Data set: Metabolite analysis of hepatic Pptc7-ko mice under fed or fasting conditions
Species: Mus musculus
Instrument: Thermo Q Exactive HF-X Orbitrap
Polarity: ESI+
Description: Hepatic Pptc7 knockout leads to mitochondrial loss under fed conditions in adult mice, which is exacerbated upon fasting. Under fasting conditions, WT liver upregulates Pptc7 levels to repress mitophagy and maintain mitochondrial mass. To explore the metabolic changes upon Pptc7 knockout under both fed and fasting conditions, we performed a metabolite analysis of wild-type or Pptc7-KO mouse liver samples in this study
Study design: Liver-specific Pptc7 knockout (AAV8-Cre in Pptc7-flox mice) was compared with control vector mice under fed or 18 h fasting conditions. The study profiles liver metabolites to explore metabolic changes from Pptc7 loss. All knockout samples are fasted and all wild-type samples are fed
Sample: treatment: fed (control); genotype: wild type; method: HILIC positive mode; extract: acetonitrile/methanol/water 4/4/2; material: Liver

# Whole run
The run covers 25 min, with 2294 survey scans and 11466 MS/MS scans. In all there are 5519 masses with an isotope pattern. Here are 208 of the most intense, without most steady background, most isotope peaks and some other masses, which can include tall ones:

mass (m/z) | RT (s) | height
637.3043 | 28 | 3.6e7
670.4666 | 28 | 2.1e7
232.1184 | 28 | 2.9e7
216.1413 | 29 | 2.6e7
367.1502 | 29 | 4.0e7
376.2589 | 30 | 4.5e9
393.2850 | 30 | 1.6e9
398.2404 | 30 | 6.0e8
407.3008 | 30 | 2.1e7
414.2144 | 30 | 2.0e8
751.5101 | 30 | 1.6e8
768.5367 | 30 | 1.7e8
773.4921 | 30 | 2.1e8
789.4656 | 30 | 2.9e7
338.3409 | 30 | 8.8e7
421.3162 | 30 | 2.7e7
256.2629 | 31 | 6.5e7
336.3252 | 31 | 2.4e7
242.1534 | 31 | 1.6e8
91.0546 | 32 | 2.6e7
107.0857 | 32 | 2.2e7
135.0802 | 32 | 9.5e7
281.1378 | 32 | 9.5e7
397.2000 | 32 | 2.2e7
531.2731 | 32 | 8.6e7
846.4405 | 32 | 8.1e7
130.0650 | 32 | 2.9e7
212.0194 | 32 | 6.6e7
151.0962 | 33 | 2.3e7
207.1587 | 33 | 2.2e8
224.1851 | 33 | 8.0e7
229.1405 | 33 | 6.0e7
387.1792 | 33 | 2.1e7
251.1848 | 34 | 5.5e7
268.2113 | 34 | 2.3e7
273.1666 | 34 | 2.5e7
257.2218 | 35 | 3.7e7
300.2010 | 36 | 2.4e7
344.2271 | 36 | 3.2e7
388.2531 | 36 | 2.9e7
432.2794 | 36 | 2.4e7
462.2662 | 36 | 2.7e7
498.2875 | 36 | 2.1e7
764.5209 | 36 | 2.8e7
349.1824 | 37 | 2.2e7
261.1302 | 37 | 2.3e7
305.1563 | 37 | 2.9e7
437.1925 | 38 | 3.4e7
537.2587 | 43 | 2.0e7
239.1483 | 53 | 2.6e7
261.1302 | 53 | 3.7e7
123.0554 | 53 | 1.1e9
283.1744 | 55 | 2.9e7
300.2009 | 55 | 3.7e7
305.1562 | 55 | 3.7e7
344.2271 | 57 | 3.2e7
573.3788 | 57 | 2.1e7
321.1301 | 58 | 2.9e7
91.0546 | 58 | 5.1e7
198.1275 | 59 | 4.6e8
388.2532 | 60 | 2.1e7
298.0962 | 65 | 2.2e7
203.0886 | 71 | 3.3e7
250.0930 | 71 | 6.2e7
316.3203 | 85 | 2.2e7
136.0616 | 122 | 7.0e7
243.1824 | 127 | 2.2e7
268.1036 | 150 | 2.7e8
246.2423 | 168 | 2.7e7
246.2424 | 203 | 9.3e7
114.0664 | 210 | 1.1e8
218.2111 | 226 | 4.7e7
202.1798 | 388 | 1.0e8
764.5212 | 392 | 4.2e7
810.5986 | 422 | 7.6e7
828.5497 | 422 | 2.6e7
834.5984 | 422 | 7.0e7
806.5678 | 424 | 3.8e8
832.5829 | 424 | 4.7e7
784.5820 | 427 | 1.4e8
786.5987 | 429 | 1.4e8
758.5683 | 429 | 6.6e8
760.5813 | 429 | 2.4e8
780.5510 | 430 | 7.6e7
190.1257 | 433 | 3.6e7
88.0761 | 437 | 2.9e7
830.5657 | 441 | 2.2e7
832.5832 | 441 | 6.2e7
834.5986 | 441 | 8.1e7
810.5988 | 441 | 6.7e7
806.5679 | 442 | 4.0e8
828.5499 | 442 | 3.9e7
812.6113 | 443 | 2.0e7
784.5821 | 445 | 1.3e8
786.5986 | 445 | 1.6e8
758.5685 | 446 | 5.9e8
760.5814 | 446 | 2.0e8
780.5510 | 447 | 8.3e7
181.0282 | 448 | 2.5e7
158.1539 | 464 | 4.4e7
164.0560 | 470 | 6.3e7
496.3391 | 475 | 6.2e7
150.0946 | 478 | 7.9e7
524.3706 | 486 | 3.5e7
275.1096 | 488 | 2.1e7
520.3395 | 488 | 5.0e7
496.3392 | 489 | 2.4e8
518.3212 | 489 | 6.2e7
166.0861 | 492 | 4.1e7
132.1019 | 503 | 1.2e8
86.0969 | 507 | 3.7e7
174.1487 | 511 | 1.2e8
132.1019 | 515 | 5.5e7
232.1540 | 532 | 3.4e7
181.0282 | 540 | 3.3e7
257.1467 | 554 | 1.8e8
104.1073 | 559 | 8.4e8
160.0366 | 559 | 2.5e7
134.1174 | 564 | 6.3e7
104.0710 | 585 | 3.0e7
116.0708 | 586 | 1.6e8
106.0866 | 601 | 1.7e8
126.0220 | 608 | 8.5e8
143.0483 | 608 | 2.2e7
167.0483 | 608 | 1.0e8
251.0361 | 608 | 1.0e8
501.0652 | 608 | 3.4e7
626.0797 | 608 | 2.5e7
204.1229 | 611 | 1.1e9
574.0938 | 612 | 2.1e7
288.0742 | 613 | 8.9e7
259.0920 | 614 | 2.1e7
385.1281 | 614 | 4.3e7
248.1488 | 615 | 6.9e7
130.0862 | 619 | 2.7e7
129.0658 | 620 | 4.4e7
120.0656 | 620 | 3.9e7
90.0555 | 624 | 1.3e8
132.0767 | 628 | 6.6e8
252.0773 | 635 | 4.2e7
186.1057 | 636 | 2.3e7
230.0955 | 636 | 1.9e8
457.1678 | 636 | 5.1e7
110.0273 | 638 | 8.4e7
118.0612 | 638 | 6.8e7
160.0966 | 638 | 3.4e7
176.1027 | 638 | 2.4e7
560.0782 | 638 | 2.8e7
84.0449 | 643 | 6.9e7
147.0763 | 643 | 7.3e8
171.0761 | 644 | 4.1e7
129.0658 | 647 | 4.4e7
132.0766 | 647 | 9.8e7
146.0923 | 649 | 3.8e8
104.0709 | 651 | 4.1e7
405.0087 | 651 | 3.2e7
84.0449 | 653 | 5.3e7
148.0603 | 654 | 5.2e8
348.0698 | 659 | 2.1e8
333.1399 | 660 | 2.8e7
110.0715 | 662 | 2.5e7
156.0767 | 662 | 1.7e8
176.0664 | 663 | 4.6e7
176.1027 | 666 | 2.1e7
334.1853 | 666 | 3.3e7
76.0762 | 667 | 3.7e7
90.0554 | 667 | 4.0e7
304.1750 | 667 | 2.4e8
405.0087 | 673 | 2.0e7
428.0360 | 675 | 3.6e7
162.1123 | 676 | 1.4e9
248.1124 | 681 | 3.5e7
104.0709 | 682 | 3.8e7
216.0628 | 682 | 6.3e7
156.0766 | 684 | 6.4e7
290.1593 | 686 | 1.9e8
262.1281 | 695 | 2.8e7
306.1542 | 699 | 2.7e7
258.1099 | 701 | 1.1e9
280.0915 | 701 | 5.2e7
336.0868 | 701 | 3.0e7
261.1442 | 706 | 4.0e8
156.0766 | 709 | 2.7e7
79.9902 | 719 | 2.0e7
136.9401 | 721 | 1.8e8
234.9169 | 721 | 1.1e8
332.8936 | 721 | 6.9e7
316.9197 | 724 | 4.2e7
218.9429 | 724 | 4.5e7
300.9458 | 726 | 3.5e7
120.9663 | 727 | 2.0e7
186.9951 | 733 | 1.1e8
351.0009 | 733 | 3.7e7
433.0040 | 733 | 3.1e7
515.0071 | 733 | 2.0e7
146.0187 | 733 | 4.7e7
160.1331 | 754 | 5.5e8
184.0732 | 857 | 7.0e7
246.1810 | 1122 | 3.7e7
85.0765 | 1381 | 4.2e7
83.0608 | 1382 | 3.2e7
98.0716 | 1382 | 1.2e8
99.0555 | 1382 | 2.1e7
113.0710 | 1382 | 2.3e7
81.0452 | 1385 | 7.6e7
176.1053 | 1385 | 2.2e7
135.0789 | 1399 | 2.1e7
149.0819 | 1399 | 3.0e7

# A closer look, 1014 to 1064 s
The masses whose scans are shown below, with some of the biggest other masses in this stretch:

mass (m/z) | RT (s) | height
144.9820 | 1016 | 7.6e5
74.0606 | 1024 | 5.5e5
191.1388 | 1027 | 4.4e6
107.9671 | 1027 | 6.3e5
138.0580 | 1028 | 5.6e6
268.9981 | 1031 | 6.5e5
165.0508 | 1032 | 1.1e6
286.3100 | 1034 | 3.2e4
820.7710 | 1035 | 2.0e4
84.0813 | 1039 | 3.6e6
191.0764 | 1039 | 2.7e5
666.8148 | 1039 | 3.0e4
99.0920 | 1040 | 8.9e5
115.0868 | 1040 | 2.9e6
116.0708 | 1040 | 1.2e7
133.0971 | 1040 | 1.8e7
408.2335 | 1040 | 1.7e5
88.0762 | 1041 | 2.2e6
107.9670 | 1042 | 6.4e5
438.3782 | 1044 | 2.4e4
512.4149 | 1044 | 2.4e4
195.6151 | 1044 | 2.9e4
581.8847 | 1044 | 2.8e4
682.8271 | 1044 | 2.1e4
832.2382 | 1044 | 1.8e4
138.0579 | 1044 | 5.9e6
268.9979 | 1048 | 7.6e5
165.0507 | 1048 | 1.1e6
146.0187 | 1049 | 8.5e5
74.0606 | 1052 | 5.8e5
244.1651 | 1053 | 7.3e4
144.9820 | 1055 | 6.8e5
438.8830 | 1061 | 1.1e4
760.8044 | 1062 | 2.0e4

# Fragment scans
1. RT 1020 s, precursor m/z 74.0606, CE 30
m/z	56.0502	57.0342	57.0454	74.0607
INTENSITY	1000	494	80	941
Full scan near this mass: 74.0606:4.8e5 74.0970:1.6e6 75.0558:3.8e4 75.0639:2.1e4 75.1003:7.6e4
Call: Tentative composition C3H8NO+. Estimated probability 0.83. The spectrum may be mixed.
Peak assignments: 56.0502 C3H6N+; 57.0342 C3H5O+; 74.0607 precursor
Possible structures for C3H7NO [M+H]+ (probability): 2-aminoprop-2-en-1-ol, C=C(N)CO 0.09; N-Methylacetamide, CNC(C)=O 0.08; Propanamide, CCC(N)=O 0.07; Aminoacetone, CC(=O)CN 0.06; 3-aminoprop-2-en-1-ol, NC=CCO 0.06; other 0.64

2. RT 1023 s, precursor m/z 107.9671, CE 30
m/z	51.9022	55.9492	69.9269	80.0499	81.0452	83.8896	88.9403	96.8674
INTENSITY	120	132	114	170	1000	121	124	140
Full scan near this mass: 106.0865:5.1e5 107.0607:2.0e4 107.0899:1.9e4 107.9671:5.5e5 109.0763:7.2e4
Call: Likely inorganic or metal-containing ion. Estimated probability 0.65.

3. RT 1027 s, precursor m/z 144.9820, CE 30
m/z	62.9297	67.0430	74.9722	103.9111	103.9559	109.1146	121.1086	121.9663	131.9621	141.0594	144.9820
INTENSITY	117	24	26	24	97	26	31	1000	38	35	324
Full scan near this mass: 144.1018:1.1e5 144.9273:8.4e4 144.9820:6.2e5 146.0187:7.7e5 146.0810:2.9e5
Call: Likely inorganic or metal-containing ion. Estimated probability 0.80.

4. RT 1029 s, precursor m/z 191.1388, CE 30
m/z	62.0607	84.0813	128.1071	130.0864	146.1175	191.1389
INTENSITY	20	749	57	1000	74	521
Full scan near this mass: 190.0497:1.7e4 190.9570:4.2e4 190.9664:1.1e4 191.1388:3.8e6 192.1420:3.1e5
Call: [M+H]+ of C8H18N2O3, probably 2-amino-6-(2-hydroxyethylamino)hexanoic acid, NC(CCCCNCCO)C(=O)O. Estimated probability 0.74.
Peak assignments: 84.0813 C5H10N+; 128.1071 C7H14NO+; 130.0864 C6H12NO2+; 146.1175 C7H16NO2+; 191.1389 precursor
Possible structures for C8H18N2O3 [M+H]+ (probability): 2-amino-6-(2-hydroxyethylamino)hexanoic acid, NC(CCCCNCCO)C(=O)O 0.74; other 0.26

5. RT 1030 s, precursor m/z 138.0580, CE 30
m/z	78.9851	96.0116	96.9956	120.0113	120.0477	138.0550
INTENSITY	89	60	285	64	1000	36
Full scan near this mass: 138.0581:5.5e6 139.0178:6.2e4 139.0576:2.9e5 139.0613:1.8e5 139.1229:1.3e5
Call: Neutral losses: H2O to 120.0477. Candidate ion formulas, none certain: C4H12NO2S+, score 0.86. Top candidate: [M+H]+ of C4H11NO2S. If C4H12NO2S+: assigned ions: 120.0477 C4H10NOS+, 96.0116 CH6NO2S+, 78.9851 CH3O2S+.

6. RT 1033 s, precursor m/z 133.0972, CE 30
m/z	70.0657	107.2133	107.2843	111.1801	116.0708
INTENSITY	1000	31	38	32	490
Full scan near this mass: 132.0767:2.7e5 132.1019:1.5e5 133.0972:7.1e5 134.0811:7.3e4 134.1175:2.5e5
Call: [M+H]+ of C5H12N2O2, probably Ornithine, NCCCC(N)C(=O)O. Estimated probability 0.83.
Peak assignments: 70.0657 C4H8N+; 116.0708 C5H10NO2+
Possible structures for C5H12N2O2 [M+H]+ (probability): Ornithine, NCCCC(N)C(=O)O 0.83; other 0.17

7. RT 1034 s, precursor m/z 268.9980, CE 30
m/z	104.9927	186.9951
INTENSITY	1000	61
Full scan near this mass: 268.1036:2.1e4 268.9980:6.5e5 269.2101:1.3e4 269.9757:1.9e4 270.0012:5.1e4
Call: Probably not a sample metabolite as such: salt cluster ion, C6H9O6Na4+. Estimated probability 0.97.

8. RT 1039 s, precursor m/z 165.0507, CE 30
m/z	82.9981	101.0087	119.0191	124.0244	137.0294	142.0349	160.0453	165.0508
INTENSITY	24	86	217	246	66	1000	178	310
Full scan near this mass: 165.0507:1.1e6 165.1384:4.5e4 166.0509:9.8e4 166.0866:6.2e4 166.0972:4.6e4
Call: Probably not a sample metabolite as such: magnesium adduct ion, MgC6H9N2O2+. Estimated probability 0.94.

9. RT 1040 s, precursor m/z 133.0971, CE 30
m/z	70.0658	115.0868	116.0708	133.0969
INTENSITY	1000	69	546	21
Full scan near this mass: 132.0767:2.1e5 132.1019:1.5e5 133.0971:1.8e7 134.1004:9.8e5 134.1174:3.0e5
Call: [M+H]+ of C5H12N2O2, probably Ornithine, NCCCC(N)C(=O)O. Estimated probability 0.83.
Peak assignments: 70.0658 C4H8N+; 115.0868 C5H11N2O+; 116.0708 C5H10NO2+; 133.0969 precursor
Possible structures for C5H12N2O2 [M+H]+ (probability): Ornithine, NCCCC(N)C(=O)O 0.83; other 0.17

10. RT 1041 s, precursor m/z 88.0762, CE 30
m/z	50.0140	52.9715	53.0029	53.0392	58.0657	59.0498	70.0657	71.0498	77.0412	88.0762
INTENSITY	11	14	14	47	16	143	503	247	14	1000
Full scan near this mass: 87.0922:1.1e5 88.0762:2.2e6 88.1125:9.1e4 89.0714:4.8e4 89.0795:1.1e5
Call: Likely formula C4H9NO ([M+H]+, ion C4H10NO+). Estimated probability 0.86.
Peak assignments: 53.0392 C4H5+; 59.0498 C3H7O+; 70.0657 C4H8N+; 71.0498 C4H7O+; 88.0762 precursor
Possible structures for C4H9NO [M+H]+ (probability): 3-aminobut-3-en-2-ol, C=C(N)C(C)O 0.12; 1-aminobut-3-en-1-ol, C=CCC(N)O 0.04; 2-methylazetidin-2-ol, CC1(O)CCN1 0.04; other 0.80

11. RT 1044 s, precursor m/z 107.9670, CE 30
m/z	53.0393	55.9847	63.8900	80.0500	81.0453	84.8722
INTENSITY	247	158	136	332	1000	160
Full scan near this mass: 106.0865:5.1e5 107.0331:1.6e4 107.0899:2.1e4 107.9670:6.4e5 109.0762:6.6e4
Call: Unassigned.

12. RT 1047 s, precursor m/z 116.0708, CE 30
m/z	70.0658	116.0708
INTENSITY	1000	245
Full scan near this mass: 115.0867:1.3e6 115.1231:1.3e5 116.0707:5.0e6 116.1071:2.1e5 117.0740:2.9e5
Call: This mass peaks at the same time as that of scan 6, and the two masses fit one molecule, C5H12N2O2, as [M+H]+ there and [M+H-NH3]+ here. From this scan alone: C5H9NO2, seen as [M+H]+; assigned to Proline, O=C(O)C1CCCN1. Estimated probability 0.92.
Peak assignments: 70.0658 C4H8N+ pyrrolinium (proline/pyrrolidine immonium); 116.0708 precursor
Possible structures for C5H9NO2 [M+H]+ (probability): Proline, O=C(O)C1CCCN1 0.92; other 0.08

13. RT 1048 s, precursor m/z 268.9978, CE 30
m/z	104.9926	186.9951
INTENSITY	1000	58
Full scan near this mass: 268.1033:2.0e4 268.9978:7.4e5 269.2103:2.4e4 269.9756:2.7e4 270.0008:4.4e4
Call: Probably not a sample metabolite as such: salt cluster ion, C6H9O6Na4+. Estimated probability 0.97.

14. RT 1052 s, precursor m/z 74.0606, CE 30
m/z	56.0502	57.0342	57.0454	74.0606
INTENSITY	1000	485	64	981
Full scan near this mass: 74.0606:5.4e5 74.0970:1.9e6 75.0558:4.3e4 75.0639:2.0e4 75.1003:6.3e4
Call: Tentative composition C3H8NO+. Estimated probability 0.83. The spectrum may be mixed.
Peak assignments: 56.0502 C3H6N+; 57.0342 C3H5O+; 74.0606 precursor
Possible structures for C3H7NO [M+H]+ (probability): 2-aminoprop-2-en-1-ol, C=C(N)CO 0.09; N-Methylacetamide, CNC(C)=O 0.08; Propanamide, CCC(N)=O 0.07; Aminoacetone, CC(=O)CN 0.06; 3-aminoprop-2-en-1-ol, NC=CCO 0.06; other 0.64

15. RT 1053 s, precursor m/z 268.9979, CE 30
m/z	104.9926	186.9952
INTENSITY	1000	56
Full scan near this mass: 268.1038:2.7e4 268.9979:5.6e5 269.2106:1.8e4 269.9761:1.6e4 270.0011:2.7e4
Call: Probably not a sample metabolite as such: salt cluster ion, C6H9O6Na4+. Estimated probability 0.97.

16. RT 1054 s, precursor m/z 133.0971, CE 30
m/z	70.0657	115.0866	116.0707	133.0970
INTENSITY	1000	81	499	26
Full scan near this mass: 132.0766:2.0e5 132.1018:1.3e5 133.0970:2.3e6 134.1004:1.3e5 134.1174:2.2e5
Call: [M+H]+ of C5H12N2O2, probably Ornithine, NCCCC(N)C(=O)O. Estimated probability 0.83.
Peak assignments: 70.0657 C4H8N+; 115.0866 C5H11N2O+; 116.0707 C5H10NO2+; 133.0970 precursor
Possible structures for C5H12N2O2 [M+H]+ (probability): Ornithine, NCCCC(N)C(=O)O 0.83; other 0.17

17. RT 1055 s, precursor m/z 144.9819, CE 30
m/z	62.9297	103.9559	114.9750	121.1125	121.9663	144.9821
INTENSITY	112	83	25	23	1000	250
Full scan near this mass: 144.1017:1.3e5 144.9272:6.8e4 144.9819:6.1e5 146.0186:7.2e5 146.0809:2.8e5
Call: Likely inorganic or metal-containing ion. Estimated probability 0.80.

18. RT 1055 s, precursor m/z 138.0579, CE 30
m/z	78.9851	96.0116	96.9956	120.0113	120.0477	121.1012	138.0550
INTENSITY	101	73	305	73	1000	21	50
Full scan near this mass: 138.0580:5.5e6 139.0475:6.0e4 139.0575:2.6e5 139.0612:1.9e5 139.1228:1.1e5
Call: Neutral losses: H2O to 120.0477, C3H9N to 78.9851.

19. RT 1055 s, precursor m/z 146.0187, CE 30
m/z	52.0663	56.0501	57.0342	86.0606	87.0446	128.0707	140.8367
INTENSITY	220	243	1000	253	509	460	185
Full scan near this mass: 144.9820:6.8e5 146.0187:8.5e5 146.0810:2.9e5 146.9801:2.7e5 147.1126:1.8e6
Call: Not annotated.

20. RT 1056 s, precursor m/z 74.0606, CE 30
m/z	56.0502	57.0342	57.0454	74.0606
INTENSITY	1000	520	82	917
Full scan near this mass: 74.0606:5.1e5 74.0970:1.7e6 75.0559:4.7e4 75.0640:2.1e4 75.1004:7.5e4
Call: Tentative composition C3H8NO+. Estimated probability 0.83. The spectrum may be mixed.
Peak assignments: 56.0502 C3H6N+; 57.0342 C3H5O+; 74.0606 precursor
Possible structures for C3H7NO [M+H]+ (probability): 2-aminoprop-2-en-1-ol, C=C(N)CO 0.09; N-Methylacetamide, CNC(C)=O 0.08; Propanamide, CCC(N)=O 0.07; Aminoacetone, CC(=O)CN 0.06; 3-aminoprop-2-en-1-ol, NC=CCO 0.06; other 0.64

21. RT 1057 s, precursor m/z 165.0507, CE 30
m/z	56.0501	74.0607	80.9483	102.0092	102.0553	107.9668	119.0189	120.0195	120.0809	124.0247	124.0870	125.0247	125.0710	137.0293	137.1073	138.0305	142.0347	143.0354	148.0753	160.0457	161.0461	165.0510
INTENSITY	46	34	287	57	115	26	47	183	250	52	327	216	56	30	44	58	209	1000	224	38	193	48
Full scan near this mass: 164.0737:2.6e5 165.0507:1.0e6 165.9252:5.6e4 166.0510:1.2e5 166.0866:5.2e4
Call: Probably not a sample metabolite as such: magnesium adduct ion, MgC6H9N2O2+. This scan alone may not settle the call. Estimated probability 0.92.

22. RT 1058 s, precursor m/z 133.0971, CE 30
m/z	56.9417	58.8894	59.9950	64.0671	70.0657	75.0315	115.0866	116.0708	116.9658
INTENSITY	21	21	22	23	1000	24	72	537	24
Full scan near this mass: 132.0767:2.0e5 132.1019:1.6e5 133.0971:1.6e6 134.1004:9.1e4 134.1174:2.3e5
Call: [M+H]+ of C5H12N2O2, probably Ornithine, NCCCC(N)C(=O)O. Estimated probability 0.83. Class: Carboxylic acids and derivatives.
Peak assignments: 70.0657 C4H8N+; 115.0866 C5H11N2O+; 116.0708 C5H10NO2+
Possible structures for C5H12N2O2 [M+H]+ (probability): Ornithine, NCCCC(N)C(=O)O 0.83; other 0.17

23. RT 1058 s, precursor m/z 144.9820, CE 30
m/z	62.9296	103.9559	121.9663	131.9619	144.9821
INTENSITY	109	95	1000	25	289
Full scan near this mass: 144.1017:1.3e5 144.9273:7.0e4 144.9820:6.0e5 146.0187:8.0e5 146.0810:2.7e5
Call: Likely inorganic or metal-containing ion. Estimated probability 0.80.

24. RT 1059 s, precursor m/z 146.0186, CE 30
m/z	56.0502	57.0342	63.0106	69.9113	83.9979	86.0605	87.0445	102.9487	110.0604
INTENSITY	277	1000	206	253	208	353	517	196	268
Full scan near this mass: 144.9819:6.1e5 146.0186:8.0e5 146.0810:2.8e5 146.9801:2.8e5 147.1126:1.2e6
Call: No annotation.

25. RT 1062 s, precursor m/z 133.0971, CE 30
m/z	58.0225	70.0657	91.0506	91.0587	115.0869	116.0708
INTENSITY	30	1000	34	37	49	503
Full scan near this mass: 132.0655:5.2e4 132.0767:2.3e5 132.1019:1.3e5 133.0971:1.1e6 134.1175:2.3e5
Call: [M+H]+ of C5H12N2O2, probably Ornithine, NCCCC(N)C(=O)O. Estimated probability 0.83.
Peak assignments: 70.0657 C4H8N+; 115.0869 C5H11N2O+; 116.0708 C5H10NO2+
Possible structures for C5H12N2O2 [M+H]+ (probability): Ornithine, NCCCC(N)C(=O)O 0.83; other 0.17

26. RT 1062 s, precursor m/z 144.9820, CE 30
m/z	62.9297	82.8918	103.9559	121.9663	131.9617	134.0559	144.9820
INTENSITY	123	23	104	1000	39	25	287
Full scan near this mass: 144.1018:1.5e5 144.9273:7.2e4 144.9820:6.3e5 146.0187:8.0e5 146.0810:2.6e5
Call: Likely inorganic or metal-containing ion. Estimated probability 0.80.

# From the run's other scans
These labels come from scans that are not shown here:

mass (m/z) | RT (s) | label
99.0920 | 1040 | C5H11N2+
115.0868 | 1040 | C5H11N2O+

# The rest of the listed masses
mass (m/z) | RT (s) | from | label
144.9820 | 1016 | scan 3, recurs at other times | probably an inorganic or metal-containing ion (perhaps background, or a peak's tail)
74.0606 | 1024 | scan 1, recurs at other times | tentatively C3H8NO+ (the spectrum may be mixed) (perhaps background, or a peak's tail)
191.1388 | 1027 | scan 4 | likely 2-amino-6-(2-hydroxyethylamino)hexanoic acid, C8H18N2O3 [M+H]+
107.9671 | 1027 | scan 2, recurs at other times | probably an inorganic or metal-containing ion (perhaps background, or a peak's tail)
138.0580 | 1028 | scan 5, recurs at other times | unlabelled (perhaps background, or a peak's tail)
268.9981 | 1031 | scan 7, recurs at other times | probably a salt cluster ion (perhaps background, or a peak's tail)
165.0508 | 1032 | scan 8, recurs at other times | probably a magnesium adduct ion (perhaps background, or a peak's tail)
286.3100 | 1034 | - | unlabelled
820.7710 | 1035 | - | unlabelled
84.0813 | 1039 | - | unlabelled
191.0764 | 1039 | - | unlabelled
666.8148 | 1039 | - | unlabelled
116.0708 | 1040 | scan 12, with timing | Proline, C5H9NO2 [M+H]+, though it may just be [M+H-NH3]+ of the molecule that gives 133.0971 (likely Ornithine)
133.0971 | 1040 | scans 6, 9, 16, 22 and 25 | likely Ornithine, C5H12N2O2 [M+H]+
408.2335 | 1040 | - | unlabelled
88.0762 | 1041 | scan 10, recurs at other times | probably C4H9NO [M+H]+ (perhaps background, or a peak's tail)
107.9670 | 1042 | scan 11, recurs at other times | unlabelled (perhaps background, or a peak's tail)
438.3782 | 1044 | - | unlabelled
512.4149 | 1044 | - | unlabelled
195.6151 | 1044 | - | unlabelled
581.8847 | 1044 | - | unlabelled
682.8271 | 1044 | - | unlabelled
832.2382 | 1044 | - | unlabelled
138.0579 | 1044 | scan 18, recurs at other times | unlabelled (perhaps background, or a peak's tail)
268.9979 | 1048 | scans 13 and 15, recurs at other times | probably a salt cluster ion (perhaps background, or a peak's tail)
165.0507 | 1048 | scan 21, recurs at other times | probably a magnesium adduct ion (perhaps background, or a peak's tail)
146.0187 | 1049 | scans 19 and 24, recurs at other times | unlabelled (perhaps background, or a peak's tail)
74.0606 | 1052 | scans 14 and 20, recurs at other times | tentatively C3H8NO+ (the spectrum may be mixed) (perhaps background, or a peak's tail)
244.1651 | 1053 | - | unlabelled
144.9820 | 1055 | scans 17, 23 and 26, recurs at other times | probably an inorganic or metal-containing ion (perhaps background, or a peak's tail)
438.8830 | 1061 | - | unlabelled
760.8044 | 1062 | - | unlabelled